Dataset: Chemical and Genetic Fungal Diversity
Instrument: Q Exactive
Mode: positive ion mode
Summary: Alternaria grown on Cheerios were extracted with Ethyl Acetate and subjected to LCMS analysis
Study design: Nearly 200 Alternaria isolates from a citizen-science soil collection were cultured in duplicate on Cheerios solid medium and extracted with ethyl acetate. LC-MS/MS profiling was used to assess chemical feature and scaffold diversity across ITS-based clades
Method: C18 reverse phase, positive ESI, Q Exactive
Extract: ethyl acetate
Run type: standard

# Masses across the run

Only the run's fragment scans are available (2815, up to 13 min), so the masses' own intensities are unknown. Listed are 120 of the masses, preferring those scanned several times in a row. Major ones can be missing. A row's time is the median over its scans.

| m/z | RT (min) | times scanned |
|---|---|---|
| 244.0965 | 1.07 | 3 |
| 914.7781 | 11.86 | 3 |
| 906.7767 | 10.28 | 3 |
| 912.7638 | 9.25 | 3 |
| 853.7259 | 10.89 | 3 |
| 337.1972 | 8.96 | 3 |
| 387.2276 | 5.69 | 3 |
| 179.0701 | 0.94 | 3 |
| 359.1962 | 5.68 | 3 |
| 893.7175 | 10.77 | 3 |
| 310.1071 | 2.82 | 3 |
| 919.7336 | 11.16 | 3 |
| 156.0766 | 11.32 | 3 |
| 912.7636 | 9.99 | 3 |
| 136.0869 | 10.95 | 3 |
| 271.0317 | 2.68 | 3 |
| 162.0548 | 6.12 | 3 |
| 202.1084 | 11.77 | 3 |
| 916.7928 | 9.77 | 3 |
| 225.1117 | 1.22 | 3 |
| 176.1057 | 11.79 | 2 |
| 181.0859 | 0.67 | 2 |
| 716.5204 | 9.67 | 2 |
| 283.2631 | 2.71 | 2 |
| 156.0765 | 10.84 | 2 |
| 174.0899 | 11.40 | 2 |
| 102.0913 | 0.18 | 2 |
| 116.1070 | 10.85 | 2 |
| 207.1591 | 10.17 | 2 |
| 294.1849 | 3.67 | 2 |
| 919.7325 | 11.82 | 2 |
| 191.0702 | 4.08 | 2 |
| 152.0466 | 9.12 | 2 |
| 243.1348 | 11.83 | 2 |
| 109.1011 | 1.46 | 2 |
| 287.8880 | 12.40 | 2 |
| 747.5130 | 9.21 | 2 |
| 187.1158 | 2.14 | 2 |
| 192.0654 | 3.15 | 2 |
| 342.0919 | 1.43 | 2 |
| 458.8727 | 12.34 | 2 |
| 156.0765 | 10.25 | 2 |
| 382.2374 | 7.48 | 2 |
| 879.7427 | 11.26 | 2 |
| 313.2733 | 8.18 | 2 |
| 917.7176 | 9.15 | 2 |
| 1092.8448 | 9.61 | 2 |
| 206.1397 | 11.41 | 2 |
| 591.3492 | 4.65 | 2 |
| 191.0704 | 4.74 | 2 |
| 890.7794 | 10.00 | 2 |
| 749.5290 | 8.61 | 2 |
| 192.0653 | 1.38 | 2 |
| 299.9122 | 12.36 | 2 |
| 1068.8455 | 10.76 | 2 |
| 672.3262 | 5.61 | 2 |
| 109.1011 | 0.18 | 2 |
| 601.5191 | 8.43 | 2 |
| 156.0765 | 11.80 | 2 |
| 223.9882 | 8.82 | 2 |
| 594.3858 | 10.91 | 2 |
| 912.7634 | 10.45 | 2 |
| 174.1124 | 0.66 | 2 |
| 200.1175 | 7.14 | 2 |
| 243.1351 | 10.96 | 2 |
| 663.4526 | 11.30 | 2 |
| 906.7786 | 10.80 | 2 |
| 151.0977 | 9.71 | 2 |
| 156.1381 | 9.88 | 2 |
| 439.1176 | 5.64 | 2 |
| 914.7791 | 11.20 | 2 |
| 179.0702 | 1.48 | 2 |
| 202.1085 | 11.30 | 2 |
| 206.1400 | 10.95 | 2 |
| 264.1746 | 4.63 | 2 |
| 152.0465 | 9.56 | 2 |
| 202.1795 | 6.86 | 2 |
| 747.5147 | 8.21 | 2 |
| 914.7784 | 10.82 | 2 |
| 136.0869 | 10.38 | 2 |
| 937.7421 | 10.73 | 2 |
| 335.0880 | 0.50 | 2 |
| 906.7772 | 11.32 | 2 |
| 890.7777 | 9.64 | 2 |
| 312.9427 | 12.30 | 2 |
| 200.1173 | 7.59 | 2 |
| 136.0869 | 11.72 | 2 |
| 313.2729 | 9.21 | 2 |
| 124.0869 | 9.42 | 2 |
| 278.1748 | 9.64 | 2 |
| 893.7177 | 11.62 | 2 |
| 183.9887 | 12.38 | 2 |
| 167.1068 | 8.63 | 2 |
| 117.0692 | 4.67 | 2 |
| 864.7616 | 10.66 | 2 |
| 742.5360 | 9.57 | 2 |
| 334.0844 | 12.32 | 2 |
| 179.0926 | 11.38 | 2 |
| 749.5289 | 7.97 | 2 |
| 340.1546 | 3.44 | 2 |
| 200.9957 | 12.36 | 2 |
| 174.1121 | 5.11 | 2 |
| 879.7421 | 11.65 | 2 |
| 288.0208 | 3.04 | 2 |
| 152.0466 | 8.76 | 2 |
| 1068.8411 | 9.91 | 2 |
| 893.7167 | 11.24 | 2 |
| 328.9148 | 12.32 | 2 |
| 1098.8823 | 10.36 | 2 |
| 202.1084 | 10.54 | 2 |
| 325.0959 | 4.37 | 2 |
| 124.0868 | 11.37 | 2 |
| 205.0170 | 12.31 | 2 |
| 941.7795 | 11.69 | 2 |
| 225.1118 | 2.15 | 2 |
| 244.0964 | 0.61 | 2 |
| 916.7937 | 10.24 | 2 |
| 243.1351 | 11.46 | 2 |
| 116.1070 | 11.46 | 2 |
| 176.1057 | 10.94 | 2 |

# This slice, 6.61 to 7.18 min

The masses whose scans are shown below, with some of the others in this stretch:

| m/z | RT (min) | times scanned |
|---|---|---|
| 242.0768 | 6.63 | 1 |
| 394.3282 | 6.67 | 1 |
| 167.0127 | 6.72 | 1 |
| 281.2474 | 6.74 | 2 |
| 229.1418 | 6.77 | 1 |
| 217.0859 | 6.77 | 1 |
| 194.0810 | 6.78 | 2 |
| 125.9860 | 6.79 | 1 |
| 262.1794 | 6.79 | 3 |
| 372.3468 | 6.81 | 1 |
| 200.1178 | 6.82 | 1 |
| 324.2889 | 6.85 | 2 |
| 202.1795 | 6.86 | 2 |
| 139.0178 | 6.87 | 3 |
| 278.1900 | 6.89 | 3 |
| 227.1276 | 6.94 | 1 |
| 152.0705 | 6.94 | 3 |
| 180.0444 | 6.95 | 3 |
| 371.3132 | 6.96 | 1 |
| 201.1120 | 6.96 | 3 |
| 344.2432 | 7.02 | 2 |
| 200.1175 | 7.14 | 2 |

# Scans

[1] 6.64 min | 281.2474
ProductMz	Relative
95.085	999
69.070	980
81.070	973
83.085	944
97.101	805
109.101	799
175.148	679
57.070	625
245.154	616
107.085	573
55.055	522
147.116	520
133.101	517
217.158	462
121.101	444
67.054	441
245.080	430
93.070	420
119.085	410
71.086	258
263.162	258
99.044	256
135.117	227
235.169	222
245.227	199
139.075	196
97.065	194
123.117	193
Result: The ion is C18H33O2+. Estimated probability 1.00.
Peaks: 55.055 C4H7+; 57.070 C4H9+; 67.054 C5H7+; 69.070 C5H9+; 71.086 C5H11+; 81.070 C6H9+; 83.085 C6H11+; 93.070 C7H9+; 95.085 C7H11+; 97.065 C6H9O+; 97.101 C7H13+; 99.044 C5H7O2+; 107.085 C8H11+; 109.101 C8H13+; 119.085 C9H11+; 121.101 C9H13+; 123.117 C9H15+; 133.101 C10H13+; 135.117 C10H15+; 139.075 C8H11O2+; 147.116 C11H15+

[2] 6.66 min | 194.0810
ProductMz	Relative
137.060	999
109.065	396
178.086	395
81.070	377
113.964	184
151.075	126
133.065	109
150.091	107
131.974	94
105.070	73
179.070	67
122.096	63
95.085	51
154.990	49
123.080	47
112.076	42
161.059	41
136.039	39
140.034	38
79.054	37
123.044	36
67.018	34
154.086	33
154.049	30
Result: The ion is C10H12NO3+. Estimated probability 0.96.
Peaks: 81.070 C6H9+; 95.085 C7H11+ (loss of C3HNO3); 105.070 C8H9+ (loss of C2H3NO3); 109.065 C7H9O+ (loss of C3H3NO2); 112.076 C6H10NO+ (loss of C4H2O2); 122.096 C8H12N+ (loss of C2O3); 123.080 C8H11O+ (loss of C2HNO2); 133.065 C9H9O+ (loss of CH3NO2); 137.060 C8H9O2+ (loss of C2H3NO); 150.091 C9H12NO+ (loss of CO2); 151.075 C9H11O2+ (loss of HNCO)

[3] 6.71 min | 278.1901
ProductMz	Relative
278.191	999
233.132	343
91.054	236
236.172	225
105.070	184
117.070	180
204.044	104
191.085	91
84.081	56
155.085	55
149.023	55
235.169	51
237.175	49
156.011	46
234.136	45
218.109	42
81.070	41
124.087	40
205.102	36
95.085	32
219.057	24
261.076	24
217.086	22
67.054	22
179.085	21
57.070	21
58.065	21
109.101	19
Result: The ion is C20H24N+. Estimated probability 1.00. Likely class: Dibenzocycloheptenes.
Peaks: 57.070 C4H9+; 58.065 C3H8N+; 67.054 C5H7+; 81.070 C6H9+; 84.081 C5H10N+; 91.054 C7H7+; 95.085 C7H11+; 105.070 C8H9+; 109.101 C8H13+; 117.070 C9H9+; 155.085 C12H11+; 179.085 C14H11+ (loss of C6H13N); 191.085 C15H11+ (loss of C5H13N); 205.102 C16H13+ (loss of C4H11N); 218.109 C17H14+•; 233.132 C18H17+ (loss of C2H7N); 278.191 C20H24N+ (precursor)

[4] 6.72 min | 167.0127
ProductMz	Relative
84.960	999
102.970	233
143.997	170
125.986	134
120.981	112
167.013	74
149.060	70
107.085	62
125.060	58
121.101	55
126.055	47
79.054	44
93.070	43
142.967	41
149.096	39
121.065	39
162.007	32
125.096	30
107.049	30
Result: Reads as inorganic or metal-containing ion. Estimated probability 0.80.

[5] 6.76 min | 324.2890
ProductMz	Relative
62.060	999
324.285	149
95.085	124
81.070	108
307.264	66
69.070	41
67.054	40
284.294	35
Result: Lipid NAE 18:2 (C20H37NO2, [M+H]+); chains and positions are not fixed. Estimated probability 0.98.
Peaks: 62.060 C2H8NO+; 69.070 C5H9+; 81.070 C6H9+; 95.085 C7H11+; 307.264 C20H35O2+ (loss of NH3)

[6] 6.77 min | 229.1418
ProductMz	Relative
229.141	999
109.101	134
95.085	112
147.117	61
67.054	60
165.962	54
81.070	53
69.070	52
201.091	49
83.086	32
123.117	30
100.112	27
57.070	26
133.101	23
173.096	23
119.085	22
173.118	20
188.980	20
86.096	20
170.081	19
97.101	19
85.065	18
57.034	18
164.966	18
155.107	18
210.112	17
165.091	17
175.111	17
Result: Losses from the precursor: 3 H2O to 175.111. By mass alone: 170.081 C8H12NO3+, 155.107 C9H15O2+, 123.117 C9H15+, 109.101 C8H13+, 100.112 C6H14N+, 97.101 C7H13+, 95.085 C7H11+, 86.096 C5H12N+, 85.065 C5H9O+, 83.086 C6H11+, 81.070 C6H9+, 69.070 C5H9+, 67.054 C5H7+, 57.070 C4H9+, 57.034 C3H5O+. No formula scored well. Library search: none.

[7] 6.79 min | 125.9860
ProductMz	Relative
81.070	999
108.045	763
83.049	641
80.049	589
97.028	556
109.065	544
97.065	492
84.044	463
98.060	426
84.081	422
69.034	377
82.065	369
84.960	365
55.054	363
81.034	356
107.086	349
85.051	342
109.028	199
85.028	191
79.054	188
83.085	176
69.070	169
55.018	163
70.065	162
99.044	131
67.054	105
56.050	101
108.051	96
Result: No formula scored well. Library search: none.

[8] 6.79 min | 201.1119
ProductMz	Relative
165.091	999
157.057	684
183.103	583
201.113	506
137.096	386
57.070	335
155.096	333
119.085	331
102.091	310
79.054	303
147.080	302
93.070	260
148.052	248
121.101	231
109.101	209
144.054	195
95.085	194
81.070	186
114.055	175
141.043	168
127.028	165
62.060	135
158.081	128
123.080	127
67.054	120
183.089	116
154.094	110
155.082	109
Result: C10H17O4+; most likely C10H16O4 as [M+H]+. No structure assigned. Estimated probability 0.87.
Peaks: 57.070 C4H9+; 67.054 C5H7+; 79.054 C6H7+; 81.070 C6H9+; 93.070 C7H9+; 95.085 C7H11+; 109.101 C8H13+ (loss of C2H4O4); 119.085 C9H11+; 121.101 C9H13+ (loss of CH4O4); 123.080 C8H11O+ (loss of C2H6O3); 137.096 C9H13O+ (loss of CH2O2 + H2O); 147.080 C10H11O+ (loss of 3 H2O); 165.091 C10H13O2+ (loss of 2 H2O); 201.113 C10H17O4+ (precursor)

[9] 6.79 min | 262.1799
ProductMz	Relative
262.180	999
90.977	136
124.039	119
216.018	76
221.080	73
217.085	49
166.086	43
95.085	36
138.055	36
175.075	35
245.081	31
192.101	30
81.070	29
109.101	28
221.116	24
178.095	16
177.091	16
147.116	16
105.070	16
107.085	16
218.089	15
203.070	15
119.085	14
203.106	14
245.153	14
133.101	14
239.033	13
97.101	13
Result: C16H24NO2+; most likely C16H23NO2 as [M+H]+. No structure assigned. This scan alone may not settle the call. Estimated probability 0.84.
Peaks: 81.070 C6H9+; 95.085 C7H11+; 97.101 C7H13+; 105.070 C8H9+; 107.085 C8H11+; 109.101 C8H13+; 119.085 C9H11+; 124.039 C6H6NO2+; 133.101 C10H13+; 138.055 C7H8NO2+; 147.116 C11H15+; 166.086 C9H12NO2+ (loss of C7H12); 175.075 C11H11O2+ (loss of C5H13N); 177.091 C11H13O2+ (loss of C5H11N); 192.101 C11H14NO2+ (loss of C5H10); 203.106 C13H15O2+ (loss of C3H9N); 245.153 C16H21O2+ (loss of NH3); 262.180 C16H24NO2+ (precursor)
Possible structures for C16H23NO2 [M+H]+ (probability): deoxy-PF1140, CC1CC(C)C2c3c(ccnc3O)OC(C)C2(C)C1: 7%; C=CC1(C)CC(C)CC(C)C1c1c(O)cc[nH]c1=O: 6%; CCC1CC(CC)C2C3CC(c4c(O)[nH]c(O)c43)C12: 3%; none of these: 84%

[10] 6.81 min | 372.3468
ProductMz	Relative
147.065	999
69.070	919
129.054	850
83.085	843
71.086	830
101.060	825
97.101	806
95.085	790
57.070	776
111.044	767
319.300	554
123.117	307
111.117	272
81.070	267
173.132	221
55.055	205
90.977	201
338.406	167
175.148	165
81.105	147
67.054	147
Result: The ion is C22H46NO3+. Estimated probability 0.91.
Peaks: 55.055 C4H7+; 57.070 C4H9+; 67.054 C5H7+; 69.070 C5H9+; 71.086 C5H11+; 81.070 C6H9+; 83.085 C6H11+; 95.085 C7H11+; 97.101 C7H13+; 101.060 C5H9O2+; 111.044 C6H7O2+; 111.117 C8H15+; 123.117 C9H15+; 129.054 C6H9O3+; 173.132 C13H17+; 175.148 C13H19+; 319.300 C22H39O+ (loss of 2 H2O + NH3)

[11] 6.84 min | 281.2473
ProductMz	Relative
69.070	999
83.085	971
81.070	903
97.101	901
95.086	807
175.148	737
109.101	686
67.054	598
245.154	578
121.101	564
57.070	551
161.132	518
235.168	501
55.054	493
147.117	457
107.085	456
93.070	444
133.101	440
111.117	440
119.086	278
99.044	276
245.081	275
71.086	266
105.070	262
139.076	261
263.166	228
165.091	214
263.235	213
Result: The ion is C18H33O2+. This scan alone may not settle the call. Estimated probability 0.98.
Peaks: 55.054 C4H7+; 57.070 C4H9+; 67.054 C5H7+; 69.070 C5H9+; 71.086 C5H11+; 81.070 C6H9+; 83.085 C6H11+; 93.070 C7H9+; 95.086 C7H11+; 97.101 C7H13+; 99.044 C5H7O2+; 105.070 C8H9+; 107.085 C8H11+; 109.101 C8H13+; 111.117 C8H15+; 119.086 C9H11+; 121.101 C9H13+; 133.101 C10H13+; 139.076 C8H11O2+; 147.117 C11H15+

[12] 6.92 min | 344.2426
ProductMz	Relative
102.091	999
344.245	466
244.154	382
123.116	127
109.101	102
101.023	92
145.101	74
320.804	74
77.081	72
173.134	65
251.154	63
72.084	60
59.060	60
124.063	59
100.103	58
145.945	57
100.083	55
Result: C18H34NO5+; most likely C18H33NO5 as [M+H]+. No structure assigned. Estimated probability 0.91. Likely class: Fatty Acyls. This scan alone may not settle the call.
Peaks: 101.023 C4H5O3+; 102.091 C5H12NO+; 109.101 C8H13+; 123.116 C9H15+; 145.101 C11H13+; 244.154 C12H22NO4+; 344.245 C18H34NO5+ (precursor)
Possible structures for C18H33NO5 [M+H]+ (probability): CCCOC(=O)CCC(=O)OC1CC(C)(C)N(CCO)C(C)(C)C1 (in silico): 6%; CC(C)OC(=O)CCC(=O)OC1CC(C)(C)N(CCO)C(C)(C)C1 (in silico): 4%; none of these: 90%

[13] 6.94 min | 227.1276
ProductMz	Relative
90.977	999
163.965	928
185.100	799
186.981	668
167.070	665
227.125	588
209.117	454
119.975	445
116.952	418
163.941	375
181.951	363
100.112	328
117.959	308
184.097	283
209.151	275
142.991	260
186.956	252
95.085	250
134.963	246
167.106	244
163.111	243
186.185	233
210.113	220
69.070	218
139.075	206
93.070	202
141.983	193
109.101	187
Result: Losses from the precursor: H2O to 209.117, C2H4O2 to 167.106, CH2O2 + H2O to 163.111, C5H8O4 to 95.085. By mass alone: 163.111 C11H15O+, 109.101 C8H13+, 95.085 C7H11+, 93.070 C7H9+, 69.070 C5H9+. No formula scored well. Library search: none.

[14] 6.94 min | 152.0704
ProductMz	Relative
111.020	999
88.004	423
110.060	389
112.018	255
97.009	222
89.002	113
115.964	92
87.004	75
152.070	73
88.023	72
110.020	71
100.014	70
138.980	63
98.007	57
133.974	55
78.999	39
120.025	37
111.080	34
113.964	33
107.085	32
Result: Ion formula probably C8H10NO2+. Some main peaks are unassigned, so the spectrum may be mixed.

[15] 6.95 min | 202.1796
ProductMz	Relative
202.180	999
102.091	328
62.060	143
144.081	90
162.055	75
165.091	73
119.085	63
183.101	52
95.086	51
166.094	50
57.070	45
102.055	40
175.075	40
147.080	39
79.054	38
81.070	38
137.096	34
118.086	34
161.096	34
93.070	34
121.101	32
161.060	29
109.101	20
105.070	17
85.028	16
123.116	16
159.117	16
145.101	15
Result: [M+H]+ of C11H23NO2, probably 4-Hydroxy-1-(2-hydroxyethyl)-2,2,6,6-tetramethylpiperidine, CC1(C)CC(O)CC(C)(C)N1CCO. This scan alone may not settle the call. Estimated probability 0.73.
Peaks: 57.070 C4H9+; 62.060 C2H8NO+; 79.054 C6H7+; 81.070 C6H9+; 85.028 C4H5O2+; 93.070 C7H9+; 95.086 C7H11+; 102.055 C4H8NO2+; 102.091 C5H12NO+; 105.070 C8H9+; 109.101 C8H13+; 118.086 C5H12NO2+ (loss of C6H12); 121.101 C9H13+; 123.116 C9H15+; 202.180 C11H24NO2+ (precursor)
Possible structures for C11H23NO2 [M+H]+ (probability): 4-Hydroxy-1-(2-hydroxyethyl)-2,2,6,6-tetramethylpiperidine, CC1(C)CC(O)CC(C)(C)N1CCO: 73%; none of these: 27%

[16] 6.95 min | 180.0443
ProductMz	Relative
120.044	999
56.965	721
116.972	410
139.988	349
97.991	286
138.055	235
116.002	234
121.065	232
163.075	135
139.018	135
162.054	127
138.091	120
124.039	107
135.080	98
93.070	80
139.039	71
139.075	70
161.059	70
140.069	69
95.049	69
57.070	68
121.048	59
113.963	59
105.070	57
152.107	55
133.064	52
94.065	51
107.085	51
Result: By mass alone: 105.070 C8H9+, 57.070 C4H9+. No formula scored well. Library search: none.

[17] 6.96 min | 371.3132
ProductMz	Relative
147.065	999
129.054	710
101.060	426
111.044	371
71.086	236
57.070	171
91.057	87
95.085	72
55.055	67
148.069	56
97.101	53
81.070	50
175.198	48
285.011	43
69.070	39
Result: [M+H]+ of C22H42O4, probably Di(2-ethylhexyl) adipate, CCCCC(CC)COC(=O)CCCCC(=O)OCC(CC)CCCC. Estimated probability 0.89. Likely class: Fatty Acyls.
Peaks: 55.055 C4H7+; 57.070 C4H9+; 71.086 C5H11+; 81.070 C6H9+; 95.085 C7H11+; 97.101 C7H13+; 101.060 C5H9O2+; 111.044 C6H7O2+; 129.054 C6H9O3+; 147.065 C6H11O4+
Possible structures for C22H42O4 [M+H]+ (probability): Di(2-ethylhexyl) adipate, CCCCC(CC)COC(=O)CCCCC(=O)OCC(CC)CCCC: 89%; none of these: 11%

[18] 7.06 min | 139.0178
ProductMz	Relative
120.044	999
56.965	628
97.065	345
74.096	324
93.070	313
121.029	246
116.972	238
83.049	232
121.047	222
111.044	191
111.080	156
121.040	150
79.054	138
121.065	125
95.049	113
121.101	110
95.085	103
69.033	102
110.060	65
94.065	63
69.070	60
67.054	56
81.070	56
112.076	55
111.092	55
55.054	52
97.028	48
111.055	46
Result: No formula scored well. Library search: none.

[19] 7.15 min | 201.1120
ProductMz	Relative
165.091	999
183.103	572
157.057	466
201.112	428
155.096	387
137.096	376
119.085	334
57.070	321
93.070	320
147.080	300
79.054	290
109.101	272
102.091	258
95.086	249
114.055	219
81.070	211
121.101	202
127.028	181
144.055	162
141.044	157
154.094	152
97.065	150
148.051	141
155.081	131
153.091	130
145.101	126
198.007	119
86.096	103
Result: Losses from the precursor: 2 H2O to 165.091, 3 H2O to 147.080, CH2O2 + H2O to 137.096. By mass alone: 155.081 C7H11N2O2+, 137.096 C9H13O+, 121.101 C9H13+, 109.101 C8H13+, 97.065 C6H9O+, 95.086 C7H11+, 93.070 C7H9+, 81.070 C6H9+, 79.054 C6H7+, 57.070 C4H9+. No formula scored well. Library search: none.

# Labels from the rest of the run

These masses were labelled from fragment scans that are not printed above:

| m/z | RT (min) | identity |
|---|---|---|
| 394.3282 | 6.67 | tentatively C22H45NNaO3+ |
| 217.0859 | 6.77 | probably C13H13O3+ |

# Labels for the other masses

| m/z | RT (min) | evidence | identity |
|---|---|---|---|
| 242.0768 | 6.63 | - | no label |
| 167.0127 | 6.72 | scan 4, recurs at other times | probably an inorganic or metal-containing ion (perhaps background, or a peak's tail) |
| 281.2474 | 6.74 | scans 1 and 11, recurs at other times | C18H33O2+ (perhaps background, or a peak's tail) |
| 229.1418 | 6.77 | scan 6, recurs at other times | no label (perhaps background, or a peak's tail) |
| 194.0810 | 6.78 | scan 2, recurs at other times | C10H12NO3+ (perhaps background, or a peak's tail) |
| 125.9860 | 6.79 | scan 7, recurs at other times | no label (perhaps background, or a peak's tail) |
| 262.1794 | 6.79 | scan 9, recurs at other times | probably C16H23NO2 [M+H]+ (perhaps background, or a peak's tail) |
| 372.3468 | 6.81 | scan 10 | C22H46NO3+ |
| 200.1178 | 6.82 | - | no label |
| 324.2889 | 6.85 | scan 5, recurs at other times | NAE 18:2, C20H37NO2 [M+H]+ (perhaps background, or a peak's tail) |
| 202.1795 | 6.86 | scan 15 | likely 4-Hydroxy-1-(2-hydroxyethyl)-2,2,6,6-tetramethylpiperidine, C11H23NO2 [M+H]+, usually a lab contaminant |
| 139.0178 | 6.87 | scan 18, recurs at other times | no label (perhaps background, or a peak's tail) |
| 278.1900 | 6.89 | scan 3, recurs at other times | C20H24N+ (perhaps background, or a peak's tail) |
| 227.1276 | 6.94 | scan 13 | no label |
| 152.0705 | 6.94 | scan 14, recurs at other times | tentatively C8H10NO2+ (the spectrum may be mixed) (perhaps background, or a peak's tail) |
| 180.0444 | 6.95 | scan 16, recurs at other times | no label (perhaps background, or a peak's tail) |
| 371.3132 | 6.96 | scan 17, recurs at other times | likely Di(2-ethylhexyl) adipate, C22H42O4 [M+H]+, usually a lab contaminant (perhaps background, or a peak's tail) |
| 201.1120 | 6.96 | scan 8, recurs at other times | probably C10H16O4 [M+H]+ (perhaps background, or a peak's tail) |
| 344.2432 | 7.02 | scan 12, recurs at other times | probably C18H33NO5 [M+H]+ (perhaps background, or a peak's tail) |
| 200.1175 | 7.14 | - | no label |